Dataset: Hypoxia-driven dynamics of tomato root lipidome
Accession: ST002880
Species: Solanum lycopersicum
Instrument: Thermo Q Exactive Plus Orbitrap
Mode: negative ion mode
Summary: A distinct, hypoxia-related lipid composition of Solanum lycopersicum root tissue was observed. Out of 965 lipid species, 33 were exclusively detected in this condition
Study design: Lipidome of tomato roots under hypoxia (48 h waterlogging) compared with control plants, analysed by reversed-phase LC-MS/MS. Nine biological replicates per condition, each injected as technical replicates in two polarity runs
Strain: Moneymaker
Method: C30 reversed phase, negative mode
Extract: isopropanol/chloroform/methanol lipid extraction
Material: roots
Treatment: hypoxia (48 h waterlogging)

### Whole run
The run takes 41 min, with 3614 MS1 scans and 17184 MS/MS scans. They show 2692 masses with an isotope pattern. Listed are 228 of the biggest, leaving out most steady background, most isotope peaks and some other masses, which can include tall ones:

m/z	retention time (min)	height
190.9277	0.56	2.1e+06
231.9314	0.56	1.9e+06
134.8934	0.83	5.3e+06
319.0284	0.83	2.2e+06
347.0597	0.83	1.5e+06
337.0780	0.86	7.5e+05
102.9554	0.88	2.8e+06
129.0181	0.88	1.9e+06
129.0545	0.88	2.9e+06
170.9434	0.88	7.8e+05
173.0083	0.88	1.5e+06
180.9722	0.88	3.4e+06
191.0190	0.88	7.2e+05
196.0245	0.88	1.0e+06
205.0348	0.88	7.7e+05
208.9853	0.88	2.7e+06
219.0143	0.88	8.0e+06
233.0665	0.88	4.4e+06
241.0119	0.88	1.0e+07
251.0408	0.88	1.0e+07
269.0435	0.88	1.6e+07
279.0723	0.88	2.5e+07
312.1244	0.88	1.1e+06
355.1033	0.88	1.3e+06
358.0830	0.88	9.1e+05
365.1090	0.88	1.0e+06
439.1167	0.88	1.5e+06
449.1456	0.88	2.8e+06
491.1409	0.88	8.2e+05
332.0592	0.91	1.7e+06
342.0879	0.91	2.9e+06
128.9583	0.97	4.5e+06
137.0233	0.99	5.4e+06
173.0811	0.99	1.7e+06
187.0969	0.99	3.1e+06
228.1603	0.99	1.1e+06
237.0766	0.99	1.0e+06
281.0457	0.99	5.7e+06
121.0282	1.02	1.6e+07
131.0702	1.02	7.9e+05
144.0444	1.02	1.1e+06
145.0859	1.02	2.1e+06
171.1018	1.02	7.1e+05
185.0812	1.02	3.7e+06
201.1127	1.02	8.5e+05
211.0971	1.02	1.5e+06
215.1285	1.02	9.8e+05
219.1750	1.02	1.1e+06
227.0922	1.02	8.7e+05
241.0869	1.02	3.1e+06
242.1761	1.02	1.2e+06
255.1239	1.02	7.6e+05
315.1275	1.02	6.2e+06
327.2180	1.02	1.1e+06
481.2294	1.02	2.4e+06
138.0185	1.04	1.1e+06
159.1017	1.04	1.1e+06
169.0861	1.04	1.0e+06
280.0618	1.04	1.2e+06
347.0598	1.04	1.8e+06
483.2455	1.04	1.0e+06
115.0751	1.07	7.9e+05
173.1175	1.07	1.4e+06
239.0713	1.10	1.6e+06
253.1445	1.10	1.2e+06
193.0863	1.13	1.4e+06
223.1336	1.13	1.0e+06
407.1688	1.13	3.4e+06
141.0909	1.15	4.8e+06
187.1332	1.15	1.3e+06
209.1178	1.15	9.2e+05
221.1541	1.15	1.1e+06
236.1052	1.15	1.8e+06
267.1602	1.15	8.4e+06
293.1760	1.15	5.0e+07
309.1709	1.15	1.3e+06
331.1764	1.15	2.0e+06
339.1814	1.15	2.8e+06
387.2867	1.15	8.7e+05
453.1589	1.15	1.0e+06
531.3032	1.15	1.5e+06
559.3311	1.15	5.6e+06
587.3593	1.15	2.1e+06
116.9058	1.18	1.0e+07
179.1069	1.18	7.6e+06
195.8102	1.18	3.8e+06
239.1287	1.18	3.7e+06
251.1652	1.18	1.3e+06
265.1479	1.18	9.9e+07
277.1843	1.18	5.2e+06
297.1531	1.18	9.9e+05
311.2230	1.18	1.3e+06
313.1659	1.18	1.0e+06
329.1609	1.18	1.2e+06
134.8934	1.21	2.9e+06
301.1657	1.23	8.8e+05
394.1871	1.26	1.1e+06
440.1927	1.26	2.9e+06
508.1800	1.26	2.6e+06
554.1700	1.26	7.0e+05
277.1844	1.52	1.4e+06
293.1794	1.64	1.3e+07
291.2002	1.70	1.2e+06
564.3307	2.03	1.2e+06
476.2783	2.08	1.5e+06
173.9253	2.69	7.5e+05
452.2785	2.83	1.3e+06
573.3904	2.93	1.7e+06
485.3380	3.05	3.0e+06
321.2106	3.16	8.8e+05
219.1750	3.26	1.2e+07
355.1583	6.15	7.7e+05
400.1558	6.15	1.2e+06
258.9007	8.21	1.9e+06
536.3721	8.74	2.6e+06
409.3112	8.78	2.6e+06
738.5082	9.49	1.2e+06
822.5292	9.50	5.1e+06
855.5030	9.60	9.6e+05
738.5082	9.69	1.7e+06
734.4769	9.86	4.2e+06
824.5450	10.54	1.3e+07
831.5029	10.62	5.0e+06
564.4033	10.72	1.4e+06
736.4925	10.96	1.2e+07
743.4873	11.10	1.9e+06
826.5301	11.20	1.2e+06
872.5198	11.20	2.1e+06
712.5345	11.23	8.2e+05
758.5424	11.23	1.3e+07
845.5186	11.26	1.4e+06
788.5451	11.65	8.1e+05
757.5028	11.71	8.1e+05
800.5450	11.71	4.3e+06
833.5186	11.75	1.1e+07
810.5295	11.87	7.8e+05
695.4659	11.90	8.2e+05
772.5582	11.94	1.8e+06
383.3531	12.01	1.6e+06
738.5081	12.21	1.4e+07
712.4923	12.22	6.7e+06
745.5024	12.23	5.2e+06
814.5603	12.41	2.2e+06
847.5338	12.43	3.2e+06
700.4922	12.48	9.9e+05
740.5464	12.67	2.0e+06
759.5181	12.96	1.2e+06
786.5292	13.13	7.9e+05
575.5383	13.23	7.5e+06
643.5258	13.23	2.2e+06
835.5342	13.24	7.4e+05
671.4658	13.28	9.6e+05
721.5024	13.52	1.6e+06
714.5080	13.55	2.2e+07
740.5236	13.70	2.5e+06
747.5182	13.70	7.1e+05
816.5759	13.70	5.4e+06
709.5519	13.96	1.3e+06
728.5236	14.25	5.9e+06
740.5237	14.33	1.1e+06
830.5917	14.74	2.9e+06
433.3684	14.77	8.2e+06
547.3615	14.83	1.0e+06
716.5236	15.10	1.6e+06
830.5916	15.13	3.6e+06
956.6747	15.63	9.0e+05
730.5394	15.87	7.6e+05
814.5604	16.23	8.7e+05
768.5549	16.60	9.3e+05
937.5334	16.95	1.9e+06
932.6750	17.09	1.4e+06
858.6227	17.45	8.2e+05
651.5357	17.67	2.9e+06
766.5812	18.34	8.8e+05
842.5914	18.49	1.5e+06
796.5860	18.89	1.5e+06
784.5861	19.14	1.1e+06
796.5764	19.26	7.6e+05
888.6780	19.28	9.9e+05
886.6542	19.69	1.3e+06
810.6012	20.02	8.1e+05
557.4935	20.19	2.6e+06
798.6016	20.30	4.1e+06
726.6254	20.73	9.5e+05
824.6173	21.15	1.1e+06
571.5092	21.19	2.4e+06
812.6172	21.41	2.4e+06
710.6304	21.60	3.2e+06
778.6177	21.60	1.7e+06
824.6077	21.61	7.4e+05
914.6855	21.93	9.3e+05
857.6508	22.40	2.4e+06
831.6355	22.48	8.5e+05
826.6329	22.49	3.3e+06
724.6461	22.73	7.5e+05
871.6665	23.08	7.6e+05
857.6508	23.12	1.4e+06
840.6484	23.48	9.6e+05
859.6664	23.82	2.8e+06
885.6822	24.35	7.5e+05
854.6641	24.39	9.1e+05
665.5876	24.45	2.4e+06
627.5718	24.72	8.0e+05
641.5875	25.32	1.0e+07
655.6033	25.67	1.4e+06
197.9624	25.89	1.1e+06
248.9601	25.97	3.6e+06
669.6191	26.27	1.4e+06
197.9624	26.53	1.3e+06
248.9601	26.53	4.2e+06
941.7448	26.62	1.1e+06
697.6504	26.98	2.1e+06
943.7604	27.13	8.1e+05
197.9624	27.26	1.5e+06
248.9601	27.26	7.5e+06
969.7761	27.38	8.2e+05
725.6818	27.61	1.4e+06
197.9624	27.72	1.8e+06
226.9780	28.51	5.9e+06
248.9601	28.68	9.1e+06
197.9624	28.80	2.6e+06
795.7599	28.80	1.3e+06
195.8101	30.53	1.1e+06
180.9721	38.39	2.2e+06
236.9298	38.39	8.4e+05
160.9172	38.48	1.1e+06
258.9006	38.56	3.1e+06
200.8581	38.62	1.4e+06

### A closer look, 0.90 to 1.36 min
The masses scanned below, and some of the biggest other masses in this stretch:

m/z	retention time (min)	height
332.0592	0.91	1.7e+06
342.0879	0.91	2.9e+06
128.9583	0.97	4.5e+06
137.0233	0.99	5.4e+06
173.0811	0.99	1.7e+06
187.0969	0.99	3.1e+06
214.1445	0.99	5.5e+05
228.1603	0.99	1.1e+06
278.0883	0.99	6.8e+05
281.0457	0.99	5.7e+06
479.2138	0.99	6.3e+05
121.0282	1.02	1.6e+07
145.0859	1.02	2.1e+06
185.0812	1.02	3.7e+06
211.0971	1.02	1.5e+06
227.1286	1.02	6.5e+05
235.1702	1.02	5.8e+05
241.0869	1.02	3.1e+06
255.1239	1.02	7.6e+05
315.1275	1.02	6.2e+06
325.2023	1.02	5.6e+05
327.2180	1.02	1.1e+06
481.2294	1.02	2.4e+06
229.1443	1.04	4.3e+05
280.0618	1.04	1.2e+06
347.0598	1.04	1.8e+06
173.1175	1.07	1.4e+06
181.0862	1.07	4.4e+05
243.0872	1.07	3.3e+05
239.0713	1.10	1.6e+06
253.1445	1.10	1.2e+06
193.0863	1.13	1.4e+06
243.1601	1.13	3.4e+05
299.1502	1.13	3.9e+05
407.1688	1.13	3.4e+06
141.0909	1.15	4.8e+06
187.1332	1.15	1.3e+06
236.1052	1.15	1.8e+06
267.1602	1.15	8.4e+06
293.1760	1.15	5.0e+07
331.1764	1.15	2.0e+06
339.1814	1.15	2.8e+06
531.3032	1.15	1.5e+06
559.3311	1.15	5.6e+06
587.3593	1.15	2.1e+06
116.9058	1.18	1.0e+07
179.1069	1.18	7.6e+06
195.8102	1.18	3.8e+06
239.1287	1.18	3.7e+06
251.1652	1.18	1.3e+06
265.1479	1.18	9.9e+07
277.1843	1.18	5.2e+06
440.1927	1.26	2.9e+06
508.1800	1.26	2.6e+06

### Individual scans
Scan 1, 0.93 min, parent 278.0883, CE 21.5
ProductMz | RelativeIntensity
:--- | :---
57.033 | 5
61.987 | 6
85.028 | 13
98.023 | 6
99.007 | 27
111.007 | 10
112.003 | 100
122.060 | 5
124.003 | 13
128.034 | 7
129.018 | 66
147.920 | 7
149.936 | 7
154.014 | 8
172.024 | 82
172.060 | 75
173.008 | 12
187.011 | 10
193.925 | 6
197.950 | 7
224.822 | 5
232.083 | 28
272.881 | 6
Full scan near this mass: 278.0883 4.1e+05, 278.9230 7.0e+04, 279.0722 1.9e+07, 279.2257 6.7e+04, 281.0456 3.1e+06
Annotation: The ion is C10H16NO8-.

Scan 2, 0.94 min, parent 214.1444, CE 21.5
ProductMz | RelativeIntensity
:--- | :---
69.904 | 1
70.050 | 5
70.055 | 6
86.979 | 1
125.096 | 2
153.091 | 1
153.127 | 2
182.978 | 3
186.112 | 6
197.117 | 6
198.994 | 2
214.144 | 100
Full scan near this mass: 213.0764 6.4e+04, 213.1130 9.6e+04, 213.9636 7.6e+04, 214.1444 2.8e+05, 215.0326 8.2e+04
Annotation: Precursor loses NH3 to 197.117, C2H4 to 186.112. Formula: undetermined. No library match.

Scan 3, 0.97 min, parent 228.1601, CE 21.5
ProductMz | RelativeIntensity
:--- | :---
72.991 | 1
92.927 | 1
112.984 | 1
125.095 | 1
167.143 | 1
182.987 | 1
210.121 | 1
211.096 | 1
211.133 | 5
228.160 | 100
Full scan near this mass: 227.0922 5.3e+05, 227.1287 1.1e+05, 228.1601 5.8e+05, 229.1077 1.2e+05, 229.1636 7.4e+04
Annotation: Precursor loses NH3 to 211.133. Candidate ion formulas, none certain: C12H22NO3-, score 0.70. Top candidate: [M-H]- of C12H23NO3. Assuming C12H22NO3-: fragments: 211.133 C12H19O3-, 167.143 C11H19O-. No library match.

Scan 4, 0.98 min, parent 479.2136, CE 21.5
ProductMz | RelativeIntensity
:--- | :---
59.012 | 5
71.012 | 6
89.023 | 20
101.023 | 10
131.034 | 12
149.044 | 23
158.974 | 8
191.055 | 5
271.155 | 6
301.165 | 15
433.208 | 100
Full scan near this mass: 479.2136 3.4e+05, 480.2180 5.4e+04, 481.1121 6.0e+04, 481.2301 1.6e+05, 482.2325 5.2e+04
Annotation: The ion is C21H35O12-. (p = 1.00).
Fragment ions:
191.055: C7H11O6-
271.155: C14H23O5-
301.165: C15H25O6- (C6H10O6 lost)
433.208: C20H33O10- (CH2O2 lost)

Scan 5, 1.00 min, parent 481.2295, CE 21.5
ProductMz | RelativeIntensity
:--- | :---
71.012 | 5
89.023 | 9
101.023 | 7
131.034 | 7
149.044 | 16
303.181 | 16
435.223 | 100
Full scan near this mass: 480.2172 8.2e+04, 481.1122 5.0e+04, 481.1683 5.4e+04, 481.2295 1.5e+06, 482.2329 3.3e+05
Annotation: The ion is C21H37O12-. (p = 1.00).
Fragment ions:
303.181: C15H27O6- (C6H10O6 lost)
435.223: C20H35O10- (CH2O2 lost)

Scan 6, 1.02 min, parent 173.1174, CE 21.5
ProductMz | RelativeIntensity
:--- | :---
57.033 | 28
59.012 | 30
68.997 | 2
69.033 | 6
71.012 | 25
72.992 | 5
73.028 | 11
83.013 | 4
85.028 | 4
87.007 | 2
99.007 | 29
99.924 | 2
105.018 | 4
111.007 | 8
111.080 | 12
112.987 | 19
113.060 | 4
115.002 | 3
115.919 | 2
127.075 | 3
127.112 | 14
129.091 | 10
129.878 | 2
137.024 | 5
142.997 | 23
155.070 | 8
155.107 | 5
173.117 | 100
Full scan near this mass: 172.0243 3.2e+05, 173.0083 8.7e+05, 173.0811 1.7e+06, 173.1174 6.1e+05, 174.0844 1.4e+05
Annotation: Precursor loses CH2O2 to 127.112. Formula: undetermined. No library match. The spectrum may be mixed.

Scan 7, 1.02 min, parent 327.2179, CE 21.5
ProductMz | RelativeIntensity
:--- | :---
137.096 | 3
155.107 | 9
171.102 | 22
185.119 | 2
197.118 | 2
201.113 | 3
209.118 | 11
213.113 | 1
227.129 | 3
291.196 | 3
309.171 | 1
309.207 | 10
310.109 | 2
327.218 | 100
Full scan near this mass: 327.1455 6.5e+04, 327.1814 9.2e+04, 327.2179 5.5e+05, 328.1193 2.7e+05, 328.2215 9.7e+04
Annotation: The ion is C18H31O5-. (p = 1.00).
Fragment ions:
137.096: C9H13O- (C9H18O4 lost)
155.107: C9H15O2- (C9H16O3 lost)
171.102: C9H15O3- (C9H16O2 lost)
185.119: C10H17O3- (C8H14O2 lost)
197.118: C11H17O3- (C7H14O2 lost)
201.113: C10H17O4- (C8H14O lost)
209.118: C12H17O3- (C6H14O2 lost)
213.113: C11H17O4- (C7H14O lost)
227.129: C12H19O4- (C6H12O lost)
291.196: C18H27O3- (2 H2O lost)
309.207: C18H29O4- (H2O lost)
327.218: precursor

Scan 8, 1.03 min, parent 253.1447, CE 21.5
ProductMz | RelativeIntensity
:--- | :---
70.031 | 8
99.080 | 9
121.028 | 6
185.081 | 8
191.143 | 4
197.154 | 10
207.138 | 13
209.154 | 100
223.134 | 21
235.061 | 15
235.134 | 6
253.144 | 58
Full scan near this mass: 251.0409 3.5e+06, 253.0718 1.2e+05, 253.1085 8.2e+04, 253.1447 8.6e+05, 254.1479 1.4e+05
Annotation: The ion is C14H21O4-. (p = 1.00).
Fragment ions:
185.081: C9H13O4- (C5H8 lost)
197.154: C12H21O2- (C2O2 lost)
207.138: C13H19O2- (CH2O2 lost)
209.154: C13H21O2- (CO2 lost)
223.134: C13H19O3- (CH2O lost)
235.134: C14H19O3- (H2O lost)
253.144: precursor

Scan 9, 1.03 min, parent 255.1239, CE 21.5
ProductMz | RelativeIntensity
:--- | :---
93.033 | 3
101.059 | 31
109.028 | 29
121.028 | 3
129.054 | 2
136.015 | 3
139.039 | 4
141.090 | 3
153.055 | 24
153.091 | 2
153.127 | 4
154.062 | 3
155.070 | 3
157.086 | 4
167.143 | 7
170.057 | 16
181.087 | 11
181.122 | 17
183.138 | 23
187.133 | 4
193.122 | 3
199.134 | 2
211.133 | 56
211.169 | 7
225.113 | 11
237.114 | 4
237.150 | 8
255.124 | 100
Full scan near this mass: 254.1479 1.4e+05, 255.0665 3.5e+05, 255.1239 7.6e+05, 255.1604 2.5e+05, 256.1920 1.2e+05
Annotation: The ion is C13H19O5-.

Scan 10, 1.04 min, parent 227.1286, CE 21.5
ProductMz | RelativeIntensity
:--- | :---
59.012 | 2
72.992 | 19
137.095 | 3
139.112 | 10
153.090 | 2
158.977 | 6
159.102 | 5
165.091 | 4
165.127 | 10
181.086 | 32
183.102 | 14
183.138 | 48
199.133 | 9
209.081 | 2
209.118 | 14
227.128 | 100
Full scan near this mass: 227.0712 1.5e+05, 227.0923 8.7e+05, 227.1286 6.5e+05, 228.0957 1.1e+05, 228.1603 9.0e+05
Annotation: C12H19O4-; most likely C12H20O4 as [M-H]-. No structure assigned. (p = 0.95).
Fragment ions:
139.112: C9H15O- (C3H4O3 lost)
159.102: C8H15O3- (C4H4O lost)
165.127: C11H17O- (CH2O3 lost)
181.086: C10H13O3- (C2H6O lost)
183.102: C10H15O3- (C2H4O lost)
183.138: C11H19O2- (CO2 lost)
199.133: C11H19O3- (CO lost)
209.118: C12H17O3- (H2O lost)
227.128: precursor

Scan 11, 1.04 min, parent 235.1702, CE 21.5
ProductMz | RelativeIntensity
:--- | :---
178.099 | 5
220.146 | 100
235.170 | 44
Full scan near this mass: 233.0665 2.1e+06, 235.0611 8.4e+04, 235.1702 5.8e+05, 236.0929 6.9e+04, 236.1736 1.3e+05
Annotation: C15H23O2-; most likely C15H24O2 as [M-H]-. No structure assigned. (p = 0.99).
Possible structures for C15H24O2 [M-H]- (probability):
2,6-di-tert-butyl-4-methoxyphenol, COc1cc(C(C)(C)C)c(O)c(C(C)(C)C)c1: 22%
2,3-dibutyl-4-methoxyphenol, CCCCc1c(O)ccc(OC)c1CCCC: 12%
2,5-dibutyl-4-methoxyphenol, CCCCc1cc(OC)c(CCCC)cc1O: 9%
2,5-Di-tert-butyl-4-methoxyphenol, COc1cc(C(C)(C)C)c(O)cc1C(C)(C)C: 9%
none of these: 48%
Fragment ions:
220.146: C14H20O2-•
235.170: precursor

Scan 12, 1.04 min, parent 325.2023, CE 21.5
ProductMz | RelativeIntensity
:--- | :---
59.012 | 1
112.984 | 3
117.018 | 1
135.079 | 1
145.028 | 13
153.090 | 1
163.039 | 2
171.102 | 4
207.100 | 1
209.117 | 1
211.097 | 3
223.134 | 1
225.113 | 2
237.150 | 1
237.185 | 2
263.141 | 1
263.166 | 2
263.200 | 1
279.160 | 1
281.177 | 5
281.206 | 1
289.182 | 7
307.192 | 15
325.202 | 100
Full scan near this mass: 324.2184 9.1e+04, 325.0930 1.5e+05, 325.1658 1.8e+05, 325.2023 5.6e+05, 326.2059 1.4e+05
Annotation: C18H29O5-; most likely C18H30O5 as [M-H]-. No structure assigned. (p = 0.98).
Fragment ions:
145.028: C9H5O2-
163.039: C9H7O3-
171.102: C9H15O3- (C9H14O2 lost)
211.097: C11H15O4- (C7H14O lost)
223.134: C13H19O3- (C5H10O2 lost)
225.113: C12H17O4- (C6H12O lost)
237.150: C14H21O3- (C4H8O2 lost)
237.185: C15H25O2- (C3H4O3 lost)
279.160: C16H23O4- (C2H6O lost)
307.192: C18H27O4- (H2O lost)
325.202: precursor

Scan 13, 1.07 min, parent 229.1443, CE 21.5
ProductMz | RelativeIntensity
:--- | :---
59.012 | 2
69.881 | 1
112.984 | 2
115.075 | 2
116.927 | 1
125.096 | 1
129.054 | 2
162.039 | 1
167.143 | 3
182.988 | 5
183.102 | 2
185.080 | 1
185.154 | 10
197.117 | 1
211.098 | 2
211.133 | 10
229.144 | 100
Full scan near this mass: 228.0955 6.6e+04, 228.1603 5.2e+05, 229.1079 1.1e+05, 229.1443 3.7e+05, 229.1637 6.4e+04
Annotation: C12H21O4-; most likely C12H22O4 as [M-H]-. No structure assigned. (p = 0.86). Class: Fatty Acyls.
Fragment ions:
167.143: C11H19O- (CH2O3 lost)
183.102: C10H15O3- (C2H6O lost)
185.154: C11H21O2- (CO2 lost)
211.133: C12H19O3- (H2O lost)
229.144: precursor

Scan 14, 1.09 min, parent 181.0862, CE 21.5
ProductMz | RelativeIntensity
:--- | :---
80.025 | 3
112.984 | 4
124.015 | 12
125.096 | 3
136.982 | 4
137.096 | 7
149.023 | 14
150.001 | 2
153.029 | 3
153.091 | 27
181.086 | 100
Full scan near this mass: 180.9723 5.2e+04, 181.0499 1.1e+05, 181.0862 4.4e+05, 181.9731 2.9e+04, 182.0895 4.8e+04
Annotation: Precursor loses CO to 153.091, CO2 to 137.096. Formula: undetermined. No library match.

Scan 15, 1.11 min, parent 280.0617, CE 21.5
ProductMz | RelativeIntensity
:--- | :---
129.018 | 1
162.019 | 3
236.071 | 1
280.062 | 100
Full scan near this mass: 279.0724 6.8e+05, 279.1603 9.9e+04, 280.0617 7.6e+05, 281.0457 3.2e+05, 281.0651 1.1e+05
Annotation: C16H10NO4-; most likely C16H11NO4 as [M-H]-. No structure assigned. A better scan would help confirm this. (p = 0.76).
Possible structures for C16H11NO4 [M-H]- (probability):
3-[(Benzofuran-2-carbonyl)-amino]-benzoic acid, O=C(O)c1cccc(NC(=O)c2cc3ccccc3o2)c1: 30%
4-(1-benzofuran-2-carbonylamino)benzoic acid, O=C(O)c1ccc(NC(=O)c2cc3ccccc3o2)cc1: 11%
2-benzyl-1,3-dioxoisoindole-5-carboxylic acid, O=C(O)c1ccc2c(c1)C(=O)N(Cc1ccccc1)C2=O: 3%
none of these: 56%
Fragment ions:
236.071: C15H10NO2- (CO2 lost)
280.062: precursor

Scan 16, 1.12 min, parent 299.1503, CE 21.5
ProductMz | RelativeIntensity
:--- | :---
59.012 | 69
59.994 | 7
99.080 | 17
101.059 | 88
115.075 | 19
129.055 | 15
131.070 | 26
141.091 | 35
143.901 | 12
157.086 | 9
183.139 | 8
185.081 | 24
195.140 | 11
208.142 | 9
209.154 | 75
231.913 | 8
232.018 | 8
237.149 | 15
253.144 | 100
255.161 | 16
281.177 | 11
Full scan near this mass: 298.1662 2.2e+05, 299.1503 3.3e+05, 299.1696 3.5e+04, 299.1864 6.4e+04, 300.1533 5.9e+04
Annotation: The ion is C15H23O6-. (p = 0.95).
Fragment ions:
129.055: C6H9O3- (C9H14O3 lost)
131.070: C6H11O3- (C9H12O3 lost)
141.091: C8H13O2- (C7H10O4 lost)
157.086: C8H13O3- (C7H10O3 lost)
183.139: C11H19O2- (C4H4O4 lost)
185.081: C9H13O4- (C6H10O2 lost)
195.140: C12H19O2- (C3H4O4 lost)
209.154: C13H21O2- (C2H2O4 lost)
237.149: C14H21O3- (CH2O3 lost)
253.144: C14H21O4- (CH2O2 lost)
255.161: C14H23O4- (CO2 lost)

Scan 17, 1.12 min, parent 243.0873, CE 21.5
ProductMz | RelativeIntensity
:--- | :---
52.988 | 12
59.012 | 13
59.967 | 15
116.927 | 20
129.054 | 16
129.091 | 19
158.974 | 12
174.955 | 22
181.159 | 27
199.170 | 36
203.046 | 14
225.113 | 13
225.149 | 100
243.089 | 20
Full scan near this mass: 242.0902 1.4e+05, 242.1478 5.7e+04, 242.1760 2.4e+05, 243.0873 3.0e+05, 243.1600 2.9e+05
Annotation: Ion formula probably C11H15O6-. Another ion of the same compound would help confirm this. The spectrum may be mixed.

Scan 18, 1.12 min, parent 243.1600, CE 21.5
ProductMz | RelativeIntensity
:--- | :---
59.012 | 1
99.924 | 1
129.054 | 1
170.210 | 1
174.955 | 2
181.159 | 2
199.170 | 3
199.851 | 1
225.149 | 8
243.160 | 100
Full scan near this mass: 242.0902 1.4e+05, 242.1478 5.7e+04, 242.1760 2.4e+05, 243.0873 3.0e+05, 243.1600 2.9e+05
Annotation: The ion is C13H23O4-. (p = 1.00).
Fragment ions:
181.159: C12H21O- (CH2O3 lost)
199.170: C12H23O2- (CO2 lost)
225.149: C13H21O3- (H2O lost)
243.160: precursor

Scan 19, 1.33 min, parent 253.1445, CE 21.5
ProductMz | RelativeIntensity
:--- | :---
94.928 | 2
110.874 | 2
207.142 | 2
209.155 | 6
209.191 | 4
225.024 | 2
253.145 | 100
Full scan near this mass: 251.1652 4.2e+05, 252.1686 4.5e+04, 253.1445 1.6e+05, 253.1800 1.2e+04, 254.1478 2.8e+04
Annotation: The ion is C14H21O4-. A better scan would help confirm this.

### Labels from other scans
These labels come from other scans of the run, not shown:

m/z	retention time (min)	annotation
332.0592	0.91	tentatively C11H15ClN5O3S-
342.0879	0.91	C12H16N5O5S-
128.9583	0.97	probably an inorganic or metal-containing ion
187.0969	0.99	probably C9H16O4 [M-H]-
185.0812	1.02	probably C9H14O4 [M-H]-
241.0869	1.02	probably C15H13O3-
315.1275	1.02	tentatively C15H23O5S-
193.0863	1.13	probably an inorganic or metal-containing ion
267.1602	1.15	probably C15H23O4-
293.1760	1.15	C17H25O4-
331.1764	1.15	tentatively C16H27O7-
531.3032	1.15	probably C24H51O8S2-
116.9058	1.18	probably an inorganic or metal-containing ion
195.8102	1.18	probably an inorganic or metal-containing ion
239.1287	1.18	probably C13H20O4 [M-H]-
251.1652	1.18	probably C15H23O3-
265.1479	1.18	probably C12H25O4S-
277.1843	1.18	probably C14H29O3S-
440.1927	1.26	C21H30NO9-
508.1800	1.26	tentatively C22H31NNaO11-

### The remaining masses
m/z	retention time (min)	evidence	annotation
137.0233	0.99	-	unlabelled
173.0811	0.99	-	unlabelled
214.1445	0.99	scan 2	unlabelled
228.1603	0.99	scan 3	unlabelled
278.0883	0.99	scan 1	probably C10H16NO8-
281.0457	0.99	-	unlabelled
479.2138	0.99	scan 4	C21H35O12-
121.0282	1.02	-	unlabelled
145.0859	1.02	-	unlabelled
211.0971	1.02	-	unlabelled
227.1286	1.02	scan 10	probably C12H20O4 [M-H]-
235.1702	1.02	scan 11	probably C15H24O2 [M-H]-
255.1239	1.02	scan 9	probably C13H19O5-
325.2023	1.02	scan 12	probably C18H30O5 [M-H]-
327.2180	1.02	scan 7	C18H31O5-
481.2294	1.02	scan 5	C21H37O12-
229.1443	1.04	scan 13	probably C12H22O4 [M-H]-
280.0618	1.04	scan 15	probably C16H11NO4 [M-H]-
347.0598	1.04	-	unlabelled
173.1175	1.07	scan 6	unlabelled
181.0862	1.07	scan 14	unlabelled
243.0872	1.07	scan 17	tentatively C11H15O6- (the spectrum may be mixed)
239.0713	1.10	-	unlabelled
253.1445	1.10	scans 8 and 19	C14H21O4-
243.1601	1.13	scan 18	C13H23O4-
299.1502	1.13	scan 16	C15H23O6-
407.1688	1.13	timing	probably [M+CF3COO]- of the molecule that gives 293.1760 (C17H26O4)
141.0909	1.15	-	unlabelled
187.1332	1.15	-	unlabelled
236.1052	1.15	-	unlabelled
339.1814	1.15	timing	probably [M+HCOO]- of the molecule that gives 293.1760 (C17H26O4)
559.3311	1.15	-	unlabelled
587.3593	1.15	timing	probably [2M-H]- of the molecule that gives 293.1760 (C17H26O4)
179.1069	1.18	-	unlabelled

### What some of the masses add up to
- At 1.15 min, 4 masses probably come from one molecule, C17H26O4: 293.1760 [M-H]-, 339.1814 [M+HCOO]-, 407.1688 [M+CF3COO]- and 587.3593 [2M-H]-.